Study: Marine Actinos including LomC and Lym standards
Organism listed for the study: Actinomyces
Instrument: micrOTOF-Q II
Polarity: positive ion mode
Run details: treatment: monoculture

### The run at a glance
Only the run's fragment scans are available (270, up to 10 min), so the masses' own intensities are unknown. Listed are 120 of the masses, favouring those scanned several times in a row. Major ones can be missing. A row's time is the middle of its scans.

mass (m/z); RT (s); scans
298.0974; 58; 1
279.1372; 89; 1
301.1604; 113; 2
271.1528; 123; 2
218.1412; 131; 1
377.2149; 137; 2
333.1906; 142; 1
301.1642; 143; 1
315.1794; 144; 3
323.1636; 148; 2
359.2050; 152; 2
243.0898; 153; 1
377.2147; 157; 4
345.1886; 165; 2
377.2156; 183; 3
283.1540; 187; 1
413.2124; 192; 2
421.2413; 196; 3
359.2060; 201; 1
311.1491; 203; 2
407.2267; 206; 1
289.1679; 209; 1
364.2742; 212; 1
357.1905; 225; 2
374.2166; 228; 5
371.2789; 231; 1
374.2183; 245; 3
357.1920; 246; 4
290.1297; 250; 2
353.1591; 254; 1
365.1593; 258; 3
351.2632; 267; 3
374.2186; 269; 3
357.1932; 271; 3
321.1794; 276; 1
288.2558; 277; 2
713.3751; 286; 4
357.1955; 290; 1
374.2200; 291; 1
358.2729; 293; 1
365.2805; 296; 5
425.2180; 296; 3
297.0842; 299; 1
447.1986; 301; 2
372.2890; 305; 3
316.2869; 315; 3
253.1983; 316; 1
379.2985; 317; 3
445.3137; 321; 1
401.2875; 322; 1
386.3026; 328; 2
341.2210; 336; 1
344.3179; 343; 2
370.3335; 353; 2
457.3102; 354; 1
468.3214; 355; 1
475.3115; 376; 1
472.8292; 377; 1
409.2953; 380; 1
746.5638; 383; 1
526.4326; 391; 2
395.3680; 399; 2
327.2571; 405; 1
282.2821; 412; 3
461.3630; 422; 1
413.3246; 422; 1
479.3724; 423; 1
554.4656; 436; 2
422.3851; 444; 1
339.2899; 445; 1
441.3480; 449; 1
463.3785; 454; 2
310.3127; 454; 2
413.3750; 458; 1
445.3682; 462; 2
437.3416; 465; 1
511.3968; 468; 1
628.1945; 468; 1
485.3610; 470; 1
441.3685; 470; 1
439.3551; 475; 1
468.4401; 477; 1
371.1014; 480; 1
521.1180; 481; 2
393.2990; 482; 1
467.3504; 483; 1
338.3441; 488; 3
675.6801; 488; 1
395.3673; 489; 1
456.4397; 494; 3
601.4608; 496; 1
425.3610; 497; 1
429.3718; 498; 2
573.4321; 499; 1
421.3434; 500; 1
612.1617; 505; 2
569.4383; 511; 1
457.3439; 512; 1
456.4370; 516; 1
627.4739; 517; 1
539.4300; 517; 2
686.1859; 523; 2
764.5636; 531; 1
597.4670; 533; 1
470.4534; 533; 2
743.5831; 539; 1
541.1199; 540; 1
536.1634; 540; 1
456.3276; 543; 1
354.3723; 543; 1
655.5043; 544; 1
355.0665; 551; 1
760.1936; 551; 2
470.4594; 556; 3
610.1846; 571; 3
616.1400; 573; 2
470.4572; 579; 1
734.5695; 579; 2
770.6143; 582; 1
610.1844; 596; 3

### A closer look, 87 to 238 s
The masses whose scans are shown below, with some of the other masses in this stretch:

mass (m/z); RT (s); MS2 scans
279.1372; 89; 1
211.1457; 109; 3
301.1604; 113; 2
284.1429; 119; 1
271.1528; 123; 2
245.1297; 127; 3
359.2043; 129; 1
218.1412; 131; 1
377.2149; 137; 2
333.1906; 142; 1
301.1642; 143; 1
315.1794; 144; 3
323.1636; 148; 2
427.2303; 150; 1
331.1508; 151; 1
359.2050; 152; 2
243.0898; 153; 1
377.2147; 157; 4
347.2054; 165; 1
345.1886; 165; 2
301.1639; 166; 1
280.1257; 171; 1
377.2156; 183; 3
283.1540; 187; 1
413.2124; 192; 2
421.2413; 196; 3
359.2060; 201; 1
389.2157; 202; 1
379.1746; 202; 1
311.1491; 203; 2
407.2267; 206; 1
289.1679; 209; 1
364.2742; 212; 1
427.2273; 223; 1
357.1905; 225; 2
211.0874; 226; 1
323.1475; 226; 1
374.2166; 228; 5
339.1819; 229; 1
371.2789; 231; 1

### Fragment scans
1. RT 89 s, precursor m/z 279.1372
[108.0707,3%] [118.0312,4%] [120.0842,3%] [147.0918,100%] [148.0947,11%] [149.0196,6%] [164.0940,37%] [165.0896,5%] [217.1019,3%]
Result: Mass differences fit C5H8O4 to 147.0918. Fragments: 165.0896 C10H13O2+, 147.0918 C9H11N2+. C14H19N2O4+; most likely C14H18N2O4 as [M+H]+. No structure assigned. (p = 0.81).
Candidates for C14H18N2O4 [M+H]+, with the chance of each: 47% alpha-ribazole, Cc1cc2ncn(C3OC(CO)C(O)C3O)c2cc1C; 53% something else

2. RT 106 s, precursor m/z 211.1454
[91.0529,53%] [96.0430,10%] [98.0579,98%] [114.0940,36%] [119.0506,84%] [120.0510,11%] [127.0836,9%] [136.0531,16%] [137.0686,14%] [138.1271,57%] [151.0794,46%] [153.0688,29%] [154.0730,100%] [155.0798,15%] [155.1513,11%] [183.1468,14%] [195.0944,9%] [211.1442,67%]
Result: [M+H]+ of C11H18N2O2; a weak lead is Cyclo(proline-leucine), CC(C)CC1NC(=O)C2CCCN2C1=O or something close to it. (p = 0.58) Likely class: Carboxylic acids and derivatives.

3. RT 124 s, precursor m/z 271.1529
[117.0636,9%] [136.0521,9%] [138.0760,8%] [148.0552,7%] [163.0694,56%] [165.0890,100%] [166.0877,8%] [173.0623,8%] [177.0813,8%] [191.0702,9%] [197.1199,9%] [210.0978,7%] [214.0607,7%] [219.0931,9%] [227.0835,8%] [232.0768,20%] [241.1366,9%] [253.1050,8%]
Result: No formula scored well. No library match.

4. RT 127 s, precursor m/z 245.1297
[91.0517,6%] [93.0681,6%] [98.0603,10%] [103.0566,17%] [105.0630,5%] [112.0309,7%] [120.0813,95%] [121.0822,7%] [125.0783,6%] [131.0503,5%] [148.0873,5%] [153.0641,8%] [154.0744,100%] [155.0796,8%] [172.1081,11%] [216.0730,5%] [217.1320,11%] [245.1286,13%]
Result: Assigned ions: 217.1320 C13H17N2O+, 120.0813 C8H10N+, 98.0603 C5H8NO+, 91.0517 C2H7N2O2+. The ion is C14H17N2O2+. (p = 1.00)

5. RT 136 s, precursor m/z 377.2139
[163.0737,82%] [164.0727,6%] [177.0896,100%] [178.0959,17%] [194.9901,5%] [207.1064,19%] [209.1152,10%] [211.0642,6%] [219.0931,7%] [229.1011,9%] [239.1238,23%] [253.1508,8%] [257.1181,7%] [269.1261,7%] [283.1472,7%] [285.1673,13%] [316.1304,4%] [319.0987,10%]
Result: Likely COCN(CO)c1nc(N(COC)COC)nc(N(COC)COC)n1 (C14H28N6O6, [M+H]+). (p = 0.84).
Candidates for C14H28N6O6 [M+H]+, with the chance of each: 84% COCN(CO)c1nc(N(COC)COC)nc(N(COC)COC)n1; 3% COCN(COC)c1nc(N(COC)COC)nc(N(COC)OC)n1; 13% something else

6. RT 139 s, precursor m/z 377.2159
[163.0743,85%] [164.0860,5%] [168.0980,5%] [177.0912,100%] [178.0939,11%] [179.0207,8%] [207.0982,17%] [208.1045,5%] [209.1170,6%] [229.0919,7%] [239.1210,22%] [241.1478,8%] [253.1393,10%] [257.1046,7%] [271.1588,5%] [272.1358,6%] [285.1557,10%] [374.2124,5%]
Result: Fragments: 285.1557 C12H21N4O4+, 272.1358 C10H18N5O4+, 271.1588 C8H23N4O6+, 253.1393 C9H21N2O6+, 168.0980 C4H14N3O4+. Likely COCN(CO)c1nc(N(COC)COC)nc(N(COC)COC)n1 (C14H28N6O6, [M+H]+). (p = 0.82).
Candidates for C14H28N6O6 [M+H]+, with the chance of each: 82% COCN(CO)c1nc(N(COC)COC)nc(N(COC)COC)n1; 3% COCN(COC)c1nc(N(COC)COC)nc(N(COC)OC)n1; 15% something else

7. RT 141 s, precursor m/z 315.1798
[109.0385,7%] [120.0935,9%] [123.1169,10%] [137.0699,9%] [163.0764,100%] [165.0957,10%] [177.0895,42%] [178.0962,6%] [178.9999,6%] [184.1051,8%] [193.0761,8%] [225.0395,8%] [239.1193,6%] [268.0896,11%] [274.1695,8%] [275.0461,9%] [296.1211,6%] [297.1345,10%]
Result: The ion is C12H23N6O4+. Another ion of the same compound would help confirm this. (p = 0.94)

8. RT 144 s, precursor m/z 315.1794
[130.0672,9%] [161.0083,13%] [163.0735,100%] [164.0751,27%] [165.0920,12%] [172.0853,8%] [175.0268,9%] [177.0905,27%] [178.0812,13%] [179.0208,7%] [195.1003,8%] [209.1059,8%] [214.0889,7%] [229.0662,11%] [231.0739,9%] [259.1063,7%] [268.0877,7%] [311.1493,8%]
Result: The ion is C12H23N6O4+. Another ion of the same compound would help confirm this. (p = 0.91)

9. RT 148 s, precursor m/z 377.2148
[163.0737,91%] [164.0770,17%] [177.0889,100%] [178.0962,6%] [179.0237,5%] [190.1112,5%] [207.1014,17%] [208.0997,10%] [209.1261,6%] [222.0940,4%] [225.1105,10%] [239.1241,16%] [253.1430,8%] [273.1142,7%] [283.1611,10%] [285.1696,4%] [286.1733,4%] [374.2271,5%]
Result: Likely COCN(CO)c1nc(N(COC)COC)nc(N(COC)COC)n1 (C14H28N6O6, [M+H]+). (p = 0.83). Likely class: Organonitrogen compounds.
Candidates for C14H28N6O6 [M+H]+, with the chance of each: 83% COCN(CO)c1nc(N(COC)COC)nc(N(COC)COC)n1; 3% COCN(COC)c1nc(N(COC)COC)nc(N(COC)OC)n1; 14% something else

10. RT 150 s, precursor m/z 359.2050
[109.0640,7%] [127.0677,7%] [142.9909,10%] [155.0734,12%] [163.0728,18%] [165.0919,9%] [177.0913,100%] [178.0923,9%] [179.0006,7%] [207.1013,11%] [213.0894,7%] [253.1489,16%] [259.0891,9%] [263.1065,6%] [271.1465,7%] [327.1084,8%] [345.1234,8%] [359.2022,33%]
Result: [M+H-H2O]+ of C14H28N6O6; a weak lead is COCN(CO)c1nc(N(COC)COC)nc(N(COC)COC)n1 or something close to it. This scan alone may not settle the call. (p = 0.69).
Candidates for C14H28N6O6 [M+H-H2O]+, with the chance of each: 27% COCN(CO)c1nc(N(COC)COC)nc(N(COC)COC)n1; 73% something else

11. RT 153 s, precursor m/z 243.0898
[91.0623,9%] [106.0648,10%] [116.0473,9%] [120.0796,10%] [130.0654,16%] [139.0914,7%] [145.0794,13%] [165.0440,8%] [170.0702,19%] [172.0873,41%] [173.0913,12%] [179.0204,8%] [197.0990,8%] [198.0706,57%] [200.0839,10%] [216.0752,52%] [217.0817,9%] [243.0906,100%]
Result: Mass differences fit HNCO to 200.0839. Likely lumichrome, Cc1cc2nc3[nH]c(=O)[nH]c(=O)c3nc2cc1C (C12H10N4O2, [M+H]+). (p = 0.84). Likely class: Pteridines and derivatives.
Candidates for C12H10N4O2 [M+H]+, with the chance of each: 84% lumichrome, Cc1cc2nc3[nH]c(=O)[nH]c(=O)c3nc2cc1C; 16% something else

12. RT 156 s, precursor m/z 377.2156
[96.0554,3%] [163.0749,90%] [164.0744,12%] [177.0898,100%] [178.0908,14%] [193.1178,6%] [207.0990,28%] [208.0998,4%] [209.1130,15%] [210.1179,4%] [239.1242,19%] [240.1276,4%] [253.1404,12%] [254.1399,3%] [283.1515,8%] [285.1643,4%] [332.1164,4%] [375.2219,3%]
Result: C14H28N6O6, [M+H]+: COCN(CO)c1nc(N(COC)COC)nc(N(COC)COC)n1 or an isomer (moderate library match).

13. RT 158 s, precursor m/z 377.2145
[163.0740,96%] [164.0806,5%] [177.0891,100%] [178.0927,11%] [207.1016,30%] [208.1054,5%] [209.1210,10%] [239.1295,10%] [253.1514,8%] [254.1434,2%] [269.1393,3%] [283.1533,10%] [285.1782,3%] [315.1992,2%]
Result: [M+H]+ of C14H28N6O6; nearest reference N(COC)(COC)c1nc(N(CO)COC)nc(N(COC)COC)n1, or a close isomer.

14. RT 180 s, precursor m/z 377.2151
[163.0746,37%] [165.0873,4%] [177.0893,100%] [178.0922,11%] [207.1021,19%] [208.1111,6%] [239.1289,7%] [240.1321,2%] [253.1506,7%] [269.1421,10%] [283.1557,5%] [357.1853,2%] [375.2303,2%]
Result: C14H28N6O6, seen as [M+H]+; assigned to COCN(CO)c1nc(N(COC)COC)nc(N(COC)COC)n1. (p = 0.92).
Candidates for C14H28N6O6 [M+H]+, with the chance of each: 92% COCN(CO)c1nc(N(COC)COC)nc(N(COC)COC)n1; 8% something else

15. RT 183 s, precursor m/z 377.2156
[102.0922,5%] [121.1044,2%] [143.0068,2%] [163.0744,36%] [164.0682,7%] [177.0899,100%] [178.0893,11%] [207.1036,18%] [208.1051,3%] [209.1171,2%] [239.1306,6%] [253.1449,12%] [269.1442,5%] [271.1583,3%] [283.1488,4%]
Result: [M+H]+ of C14H28N6O6; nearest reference COCN(CO)c1nc(N(COC)COC)nc(N(COC)COC)n1, or a close isomer.

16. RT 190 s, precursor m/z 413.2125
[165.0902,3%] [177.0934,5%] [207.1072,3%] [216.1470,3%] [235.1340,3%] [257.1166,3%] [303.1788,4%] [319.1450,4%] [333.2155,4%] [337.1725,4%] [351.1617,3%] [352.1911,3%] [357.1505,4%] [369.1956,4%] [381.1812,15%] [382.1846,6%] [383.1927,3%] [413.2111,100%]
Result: Mass differences fit CH4O to 381.1812, C4H8 to 357.1505. Ion formula probably C15H30N6NaO6+. Another ion of the same compound would help confirm this. (p = 0.80)

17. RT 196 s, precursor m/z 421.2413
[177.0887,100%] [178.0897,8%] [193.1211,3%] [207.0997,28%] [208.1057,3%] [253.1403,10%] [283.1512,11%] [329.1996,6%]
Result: Likely COCOCN(COC)c1nc(N(COC)COC)nc(N(COC)COC)n1 (C16H32N6O7, [M+H]+). (p = 0.75).
Candidates for C16H32N6O7 [M+H]+, with the chance of each: 75% COCOCN(COC)c1nc(N(COC)COC)nc(N(COC)COC)n1; 25% something else

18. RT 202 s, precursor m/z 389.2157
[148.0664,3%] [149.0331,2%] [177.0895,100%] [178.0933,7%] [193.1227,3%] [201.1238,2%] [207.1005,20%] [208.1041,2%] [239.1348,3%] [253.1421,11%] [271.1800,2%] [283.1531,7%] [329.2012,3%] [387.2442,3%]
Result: C15H29N6O6+; most likely C15H28N6O6 as [M+H]+. No structure assigned. (p = 0.85).
Candidates for C15H28N6O6 [M+H]+, with the chance of each: 10% COCN(COC)c1nc(N(COC)COC)nc(N2COC(C)OC2)n1; 3% COCN(COC)c1nc(N(COC)COC)nc(N(COC)C(C)=O)n1 (in silico); 87% something else

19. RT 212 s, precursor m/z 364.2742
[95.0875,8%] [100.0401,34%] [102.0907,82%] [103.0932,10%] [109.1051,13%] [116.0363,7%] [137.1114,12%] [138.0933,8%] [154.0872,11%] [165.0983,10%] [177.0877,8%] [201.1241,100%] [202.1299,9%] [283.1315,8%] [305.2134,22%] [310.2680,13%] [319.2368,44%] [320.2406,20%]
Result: By mass alone: 138.0933 C8H12NO+, 100.0401 C4H6NO2+, 95.0875 C7H11+. No formula scored well. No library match.

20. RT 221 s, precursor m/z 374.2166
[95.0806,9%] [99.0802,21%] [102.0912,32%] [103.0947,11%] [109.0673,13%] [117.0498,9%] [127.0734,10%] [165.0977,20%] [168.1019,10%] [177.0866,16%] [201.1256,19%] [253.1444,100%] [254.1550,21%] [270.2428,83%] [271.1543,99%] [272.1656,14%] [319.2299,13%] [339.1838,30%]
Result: Formula candidates: C18H32NO7+ 0.10. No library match.

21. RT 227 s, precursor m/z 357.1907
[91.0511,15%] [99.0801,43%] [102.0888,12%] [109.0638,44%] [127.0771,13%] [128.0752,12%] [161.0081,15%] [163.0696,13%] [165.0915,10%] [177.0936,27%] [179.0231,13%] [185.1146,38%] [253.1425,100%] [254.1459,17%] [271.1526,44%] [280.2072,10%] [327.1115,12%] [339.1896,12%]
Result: By mass alone: 127.0771 C7H11O2+. No formula scored well. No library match.

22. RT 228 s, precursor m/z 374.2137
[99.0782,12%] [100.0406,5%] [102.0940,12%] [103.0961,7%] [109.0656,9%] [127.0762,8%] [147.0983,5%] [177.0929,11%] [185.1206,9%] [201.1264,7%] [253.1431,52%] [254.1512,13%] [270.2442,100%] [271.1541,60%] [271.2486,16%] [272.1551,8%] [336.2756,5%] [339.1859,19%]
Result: By mass alone: 103.0961 C3H11N4+, 100.0406 C4H6NO2+. Formula candidates: C17H32N3O4S+ 0.08. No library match.

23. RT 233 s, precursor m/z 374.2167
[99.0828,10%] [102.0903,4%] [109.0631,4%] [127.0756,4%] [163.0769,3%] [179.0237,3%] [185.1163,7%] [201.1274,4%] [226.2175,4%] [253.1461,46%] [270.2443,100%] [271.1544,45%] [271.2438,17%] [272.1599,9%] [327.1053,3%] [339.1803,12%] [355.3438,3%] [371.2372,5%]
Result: Mass differences fit H2O + NH3 to 339.1803. Ion formula probably C18H32NO7+. (p = 0.66)

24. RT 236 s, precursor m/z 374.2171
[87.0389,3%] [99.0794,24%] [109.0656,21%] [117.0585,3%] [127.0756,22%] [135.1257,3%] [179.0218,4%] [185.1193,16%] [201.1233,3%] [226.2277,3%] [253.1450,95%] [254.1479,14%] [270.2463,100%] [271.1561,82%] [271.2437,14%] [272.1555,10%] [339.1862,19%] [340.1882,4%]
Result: Ion formula probably C18H32NO7+. (p = 0.66)

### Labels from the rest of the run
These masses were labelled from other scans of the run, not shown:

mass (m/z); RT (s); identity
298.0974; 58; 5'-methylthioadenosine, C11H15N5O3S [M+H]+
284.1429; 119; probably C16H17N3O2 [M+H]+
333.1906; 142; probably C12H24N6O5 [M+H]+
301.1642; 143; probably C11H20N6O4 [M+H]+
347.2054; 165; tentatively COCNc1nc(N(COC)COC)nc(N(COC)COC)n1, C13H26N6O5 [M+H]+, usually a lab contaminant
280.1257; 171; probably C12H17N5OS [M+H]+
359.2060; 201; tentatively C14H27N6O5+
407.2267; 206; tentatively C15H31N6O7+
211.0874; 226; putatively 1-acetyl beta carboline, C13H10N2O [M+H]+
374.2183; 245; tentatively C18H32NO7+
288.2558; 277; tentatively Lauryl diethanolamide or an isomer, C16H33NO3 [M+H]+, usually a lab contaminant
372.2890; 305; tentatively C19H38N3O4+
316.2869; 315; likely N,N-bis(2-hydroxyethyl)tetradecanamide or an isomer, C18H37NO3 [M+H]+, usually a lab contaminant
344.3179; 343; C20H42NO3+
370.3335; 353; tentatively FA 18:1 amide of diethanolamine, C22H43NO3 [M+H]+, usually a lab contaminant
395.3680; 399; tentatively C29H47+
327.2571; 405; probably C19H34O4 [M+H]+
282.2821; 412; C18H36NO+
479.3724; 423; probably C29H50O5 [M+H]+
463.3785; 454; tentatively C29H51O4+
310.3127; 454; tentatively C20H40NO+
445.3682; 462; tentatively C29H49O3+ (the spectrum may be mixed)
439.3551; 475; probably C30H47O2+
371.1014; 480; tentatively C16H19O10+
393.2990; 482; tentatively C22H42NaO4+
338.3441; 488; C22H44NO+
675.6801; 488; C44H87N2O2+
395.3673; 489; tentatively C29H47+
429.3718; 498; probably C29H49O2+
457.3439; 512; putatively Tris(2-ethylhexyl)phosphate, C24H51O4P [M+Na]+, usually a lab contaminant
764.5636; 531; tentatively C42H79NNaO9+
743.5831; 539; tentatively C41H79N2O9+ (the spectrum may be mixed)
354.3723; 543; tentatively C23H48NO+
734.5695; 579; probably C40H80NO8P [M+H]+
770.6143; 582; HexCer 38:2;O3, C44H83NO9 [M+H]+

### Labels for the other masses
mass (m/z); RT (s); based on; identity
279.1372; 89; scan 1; probably C14H18N2O4 [M+H]+
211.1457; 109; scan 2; tentatively Cyclo(proline-leucine) or an isomer, C11H18N2O2 [M+H]+
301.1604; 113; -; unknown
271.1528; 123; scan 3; unknown
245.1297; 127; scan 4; C14H17N2O2+
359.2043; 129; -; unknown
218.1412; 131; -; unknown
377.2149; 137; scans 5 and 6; likely COCN(CO)c1nc(N(COC)COC)nc(N(COC)COC)n1, C14H28N6O6 [M+H]+, usually a lab contaminant
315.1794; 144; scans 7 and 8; probably C12H23N6O4+
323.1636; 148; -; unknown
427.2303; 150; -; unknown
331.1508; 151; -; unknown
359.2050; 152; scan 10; tentatively COCN(CO)c1nc(N(COC)COC)nc(N(COC)COC)n1 or an isomer, C14H28N6O6 [M+H-H2O]+, usually a lab contaminant
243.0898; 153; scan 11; likely lumichrome, C12H10N4O2 [M+H]+
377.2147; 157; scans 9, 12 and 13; likely COCN(CO)c1nc(N(COC)COC)nc(N(COC)COC)n1, C14H28N6O6 [M+H]+, usually a lab contaminant
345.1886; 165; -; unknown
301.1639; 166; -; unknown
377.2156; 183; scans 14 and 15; COCN(CO)c1nc(N(COC)COC)nc(N(COC)COC)n1, C14H28N6O6 [M+H]+, usually a lab contaminant
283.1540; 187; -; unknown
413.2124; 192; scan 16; tentatively C15H30N6NaO6+
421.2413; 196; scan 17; likely COCOCN(COC)c1nc(N(COC)COC)nc(N(COC)COC)n1, C16H32N6O7 [M+H]+, usually a lab contaminant
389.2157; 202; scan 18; probably C15H28N6O6 [M+H]+
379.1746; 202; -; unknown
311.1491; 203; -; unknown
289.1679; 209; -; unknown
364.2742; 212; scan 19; unknown
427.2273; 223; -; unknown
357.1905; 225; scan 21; unknown
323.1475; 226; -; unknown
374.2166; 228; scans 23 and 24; tentatively C18H32NO7+
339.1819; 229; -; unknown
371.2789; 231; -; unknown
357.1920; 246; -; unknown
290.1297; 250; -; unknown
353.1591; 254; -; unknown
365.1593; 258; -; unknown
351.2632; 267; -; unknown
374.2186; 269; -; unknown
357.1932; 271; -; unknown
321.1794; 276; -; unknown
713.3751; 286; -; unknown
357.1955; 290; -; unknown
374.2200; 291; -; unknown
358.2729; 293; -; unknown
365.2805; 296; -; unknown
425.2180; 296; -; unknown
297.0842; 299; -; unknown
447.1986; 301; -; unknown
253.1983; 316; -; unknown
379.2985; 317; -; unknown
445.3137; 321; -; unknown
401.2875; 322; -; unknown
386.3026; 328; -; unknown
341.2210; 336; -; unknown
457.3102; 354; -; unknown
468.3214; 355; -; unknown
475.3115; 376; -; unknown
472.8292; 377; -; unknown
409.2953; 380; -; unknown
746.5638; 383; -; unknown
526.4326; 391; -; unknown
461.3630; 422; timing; probably [M+H-H2O]+ of the molecule that gives 479.3724 (C29H50O5)
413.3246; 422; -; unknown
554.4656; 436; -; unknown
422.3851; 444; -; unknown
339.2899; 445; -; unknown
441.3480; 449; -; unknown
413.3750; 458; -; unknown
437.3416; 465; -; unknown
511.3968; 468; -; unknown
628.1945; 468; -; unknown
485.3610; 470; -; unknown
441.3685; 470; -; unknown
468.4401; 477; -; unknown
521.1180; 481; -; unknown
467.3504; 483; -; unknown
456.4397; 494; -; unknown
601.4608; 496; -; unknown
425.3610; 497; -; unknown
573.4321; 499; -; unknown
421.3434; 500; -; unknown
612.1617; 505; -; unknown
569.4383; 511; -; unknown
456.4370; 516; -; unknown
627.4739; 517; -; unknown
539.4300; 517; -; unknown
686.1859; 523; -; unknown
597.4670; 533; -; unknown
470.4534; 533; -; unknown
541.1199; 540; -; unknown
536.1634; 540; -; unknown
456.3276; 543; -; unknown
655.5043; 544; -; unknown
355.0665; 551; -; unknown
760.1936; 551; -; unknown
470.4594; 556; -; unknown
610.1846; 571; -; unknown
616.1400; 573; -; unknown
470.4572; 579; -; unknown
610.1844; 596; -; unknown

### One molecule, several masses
- At 423 s, 2 masses probably come from one molecule, C29H50O5: 479.3724 [M+H]+ and 461.3630 [M+H-H2O]+.